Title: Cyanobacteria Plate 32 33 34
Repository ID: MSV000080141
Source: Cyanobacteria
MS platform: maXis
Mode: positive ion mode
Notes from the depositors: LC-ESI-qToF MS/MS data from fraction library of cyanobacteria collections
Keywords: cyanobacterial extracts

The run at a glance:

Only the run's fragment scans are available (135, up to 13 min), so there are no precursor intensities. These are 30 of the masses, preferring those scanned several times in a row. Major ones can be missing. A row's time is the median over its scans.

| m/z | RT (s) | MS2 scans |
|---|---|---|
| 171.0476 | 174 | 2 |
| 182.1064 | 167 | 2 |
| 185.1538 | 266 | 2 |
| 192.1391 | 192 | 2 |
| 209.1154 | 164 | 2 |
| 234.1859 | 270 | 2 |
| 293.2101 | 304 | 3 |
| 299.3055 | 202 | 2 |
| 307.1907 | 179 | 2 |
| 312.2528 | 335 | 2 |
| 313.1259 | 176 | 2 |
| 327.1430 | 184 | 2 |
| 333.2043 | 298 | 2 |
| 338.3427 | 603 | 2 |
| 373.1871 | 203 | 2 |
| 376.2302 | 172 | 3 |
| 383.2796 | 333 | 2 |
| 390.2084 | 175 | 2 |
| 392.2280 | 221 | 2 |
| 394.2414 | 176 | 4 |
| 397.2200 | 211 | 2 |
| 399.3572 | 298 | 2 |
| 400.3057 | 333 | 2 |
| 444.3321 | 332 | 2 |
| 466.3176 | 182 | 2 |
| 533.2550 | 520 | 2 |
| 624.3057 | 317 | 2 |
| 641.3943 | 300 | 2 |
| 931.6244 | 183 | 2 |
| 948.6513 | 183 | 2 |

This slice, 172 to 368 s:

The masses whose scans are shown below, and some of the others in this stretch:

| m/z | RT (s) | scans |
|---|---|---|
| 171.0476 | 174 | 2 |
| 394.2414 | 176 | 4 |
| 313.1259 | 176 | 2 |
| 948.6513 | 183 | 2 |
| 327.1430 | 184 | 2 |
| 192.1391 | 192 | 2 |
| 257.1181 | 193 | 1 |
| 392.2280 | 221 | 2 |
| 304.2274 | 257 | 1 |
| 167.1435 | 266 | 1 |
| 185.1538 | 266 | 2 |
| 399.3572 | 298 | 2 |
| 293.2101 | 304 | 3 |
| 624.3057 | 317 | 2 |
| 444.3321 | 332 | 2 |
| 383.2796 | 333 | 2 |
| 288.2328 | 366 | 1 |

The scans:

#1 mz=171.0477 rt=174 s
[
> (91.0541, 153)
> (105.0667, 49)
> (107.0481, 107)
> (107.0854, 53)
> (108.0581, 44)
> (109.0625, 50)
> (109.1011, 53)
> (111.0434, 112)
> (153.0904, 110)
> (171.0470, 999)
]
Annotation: Likely formula C8H10O2S ([M+H]+, ion C8H11O2S+). Confidence 0.93.
Possible structures for C8H10O2S [M+H]+ (probability):
- methyl p-tolyl sulfone, Cc1ccc(S(C)(=O)=O)cc1: 34%
- 1-methyl-2-methylsulfonylbenzene, Cc1ccccc1S(C)(=O)=O: 7%
- not listed: 59%
Annotated peaks:
- 91.0541 C7H7+ (CH4O2S lost)
- 107.0481 C7H7O+ (CH4OS lost)
- 107.0854 C8H11+ (O2S lost)
- 111.0434 C6H7O2+ (C2H4S lost)
- 171.0470 C8H11O2S+ precursor

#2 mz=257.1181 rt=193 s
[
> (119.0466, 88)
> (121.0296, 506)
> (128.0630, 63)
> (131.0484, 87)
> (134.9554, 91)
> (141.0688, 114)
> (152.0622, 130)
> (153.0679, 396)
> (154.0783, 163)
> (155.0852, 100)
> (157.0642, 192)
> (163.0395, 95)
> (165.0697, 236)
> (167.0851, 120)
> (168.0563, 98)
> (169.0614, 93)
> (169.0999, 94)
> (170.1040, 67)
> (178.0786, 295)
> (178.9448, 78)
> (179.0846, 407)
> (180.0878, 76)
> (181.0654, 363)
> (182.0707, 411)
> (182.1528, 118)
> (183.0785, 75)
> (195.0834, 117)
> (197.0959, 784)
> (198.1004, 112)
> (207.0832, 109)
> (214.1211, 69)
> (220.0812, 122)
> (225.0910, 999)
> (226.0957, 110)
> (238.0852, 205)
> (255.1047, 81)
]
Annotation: Composition C16H17O3+; not identified further. Confidence 0.98.
Annotated peaks:
- 131.0484 C9H7O+ (C7H10O2 lost)
- 141.0688 C11H9+ (C5H8O3 lost)
- 152.0622 C12H8+•
- 154.0783 C12H10+•
- 155.0852 C12H11+ (C4H6O3 lost)
- 157.0642 C11H9O+ (C5H8O2 lost)
- 163.0395 C9H7O3+ (C7H10 lost)
- 165.0697 C13H9+ (C3H8O3 lost)
- 167.0851 C13H11+ (C3H6O3 lost)
- 178.0786 C14H10+•
- 179.0846 C14H11+ (C2H6O3 lost)
- 181.0654 C13H9O+ (C3H8O2 lost)
- 197.0959 C14H13O+ (C2H4O2 lost)
- 225.0910 C15H13O2+ (CH4O lost)

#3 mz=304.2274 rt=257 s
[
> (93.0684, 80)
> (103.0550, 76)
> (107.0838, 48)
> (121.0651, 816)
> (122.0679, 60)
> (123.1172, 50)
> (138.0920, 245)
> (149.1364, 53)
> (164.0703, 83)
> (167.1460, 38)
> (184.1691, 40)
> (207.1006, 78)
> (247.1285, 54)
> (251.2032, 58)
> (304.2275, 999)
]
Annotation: Composition C19H30NO2+; not identified further. Confidence 1.00.
Annotated peaks:
- 103.0550 C8H7+
- 121.0651 C8H9O+ (C11H21NO lost)
- 123.1172 C9H15+ (C10H15NO2 lost)
- 138.0920 C8H12NO+ (C11H18O lost)
- 164.0703 C9H10NO2+ (C10H20 lost)
- 184.1691 C11H22NO+ (C8H8O lost)
- 304.2275 C19H30NO2+ precursor

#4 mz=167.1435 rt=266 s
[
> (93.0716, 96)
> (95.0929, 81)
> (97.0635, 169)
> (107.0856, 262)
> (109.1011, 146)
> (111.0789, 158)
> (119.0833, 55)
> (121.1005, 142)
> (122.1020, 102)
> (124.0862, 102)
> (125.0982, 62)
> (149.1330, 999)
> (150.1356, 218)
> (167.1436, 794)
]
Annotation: Composition C11H19O+; not identified further. Confidence 1.00.
Annotated peaks:
- 107.0856 C8H11+ (C3H8O lost)
- 109.1011 C8H13+ (C3H6O lost)
- 121.1005 C9H13+ (C2H6O lost)
- 149.1330 C11H17+ (H2O lost)
- 167.1436 C11H19O+ precursor

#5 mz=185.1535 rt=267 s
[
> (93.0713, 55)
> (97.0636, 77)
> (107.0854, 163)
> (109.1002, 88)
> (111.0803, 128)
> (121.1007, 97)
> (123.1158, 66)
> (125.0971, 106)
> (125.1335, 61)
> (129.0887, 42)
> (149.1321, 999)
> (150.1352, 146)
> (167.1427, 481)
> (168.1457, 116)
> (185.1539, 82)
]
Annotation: Likely delta-Undecalactone, CCCCCCC1CCCC(=O)O1 or a close isomer (C11H20O2, [M+H]+). Confidence 0.90.
Possible structures for C11H20O2 [M+H]+ (probability):
- delta-Undecalactone, CCCCCCC1CCCC(=O)O1: 39%
- CCCCCCC1(C)CCC(=O)O1: 7%
- not listed: 54%
Annotated peaks:
- 97.0636 C6H9O+ (C5H12O lost)
- 107.0854 C8H11+
- 109.1002 C8H13+ (C3H8O2 lost)
- 111.0803 C7H11O+ (C4H10O lost)
- 121.1007 C9H13+
- 123.1158 C9H15+ (C2H6O2 lost)
- 125.0971 C8H13O+ (C3H8O lost)
- 125.1335 C9H17+ (C2H4O2 lost)
- 149.1321 C11H17+ (2 H2O lost)
- 167.1427 C11H19O+ (H2O lost)
- 185.1539 C11H21O2+ precursor

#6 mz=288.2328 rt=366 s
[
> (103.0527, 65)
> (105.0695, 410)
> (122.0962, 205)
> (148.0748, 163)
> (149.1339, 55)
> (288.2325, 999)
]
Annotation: Likely formula C19H29NO ([M+H]+, ion C19H30NO+). Confidence 0.90.
Annotated peaks:
- 105.0695 C8H9+ (C11H21NO lost)
- 122.0962 C8H12N+ (C11H18O lost)
- 148.0748 C9H10NO+ (C10H20 lost)
- 288.2325 C19H30NO+ precursor

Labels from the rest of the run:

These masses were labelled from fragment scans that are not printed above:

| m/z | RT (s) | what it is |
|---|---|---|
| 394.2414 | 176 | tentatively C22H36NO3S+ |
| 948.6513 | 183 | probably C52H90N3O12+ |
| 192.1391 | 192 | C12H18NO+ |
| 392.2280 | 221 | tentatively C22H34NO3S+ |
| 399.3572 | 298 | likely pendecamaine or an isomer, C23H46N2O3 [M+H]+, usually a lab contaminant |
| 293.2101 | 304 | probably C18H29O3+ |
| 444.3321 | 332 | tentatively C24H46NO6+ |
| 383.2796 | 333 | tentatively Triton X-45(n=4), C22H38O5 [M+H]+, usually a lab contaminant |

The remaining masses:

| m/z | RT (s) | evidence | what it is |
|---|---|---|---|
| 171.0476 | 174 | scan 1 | probably C8H10O2S [M+H]+ |
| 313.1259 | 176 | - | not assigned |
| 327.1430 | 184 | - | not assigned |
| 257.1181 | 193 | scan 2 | C16H17O3+ |
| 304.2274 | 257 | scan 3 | C19H30NO2+ |
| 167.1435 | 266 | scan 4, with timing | probably [M+H-H2O]+ of the molecule that gives 185.1538 (likely delta-Undecalactone or an isomer) |
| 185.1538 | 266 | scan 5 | likely delta-Undecalactone or an isomer, C11H20O2 [M+H]+ |
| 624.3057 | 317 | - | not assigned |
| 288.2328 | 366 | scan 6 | probably C19H29NO [M+H]+ |

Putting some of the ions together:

- At 266 s, 2 masses probably come from one molecule, likely delta-Undecalactone or an isomer (C11H20O2): 185.1538 [M+H]+ and 167.1435 [M+H-H2O]+.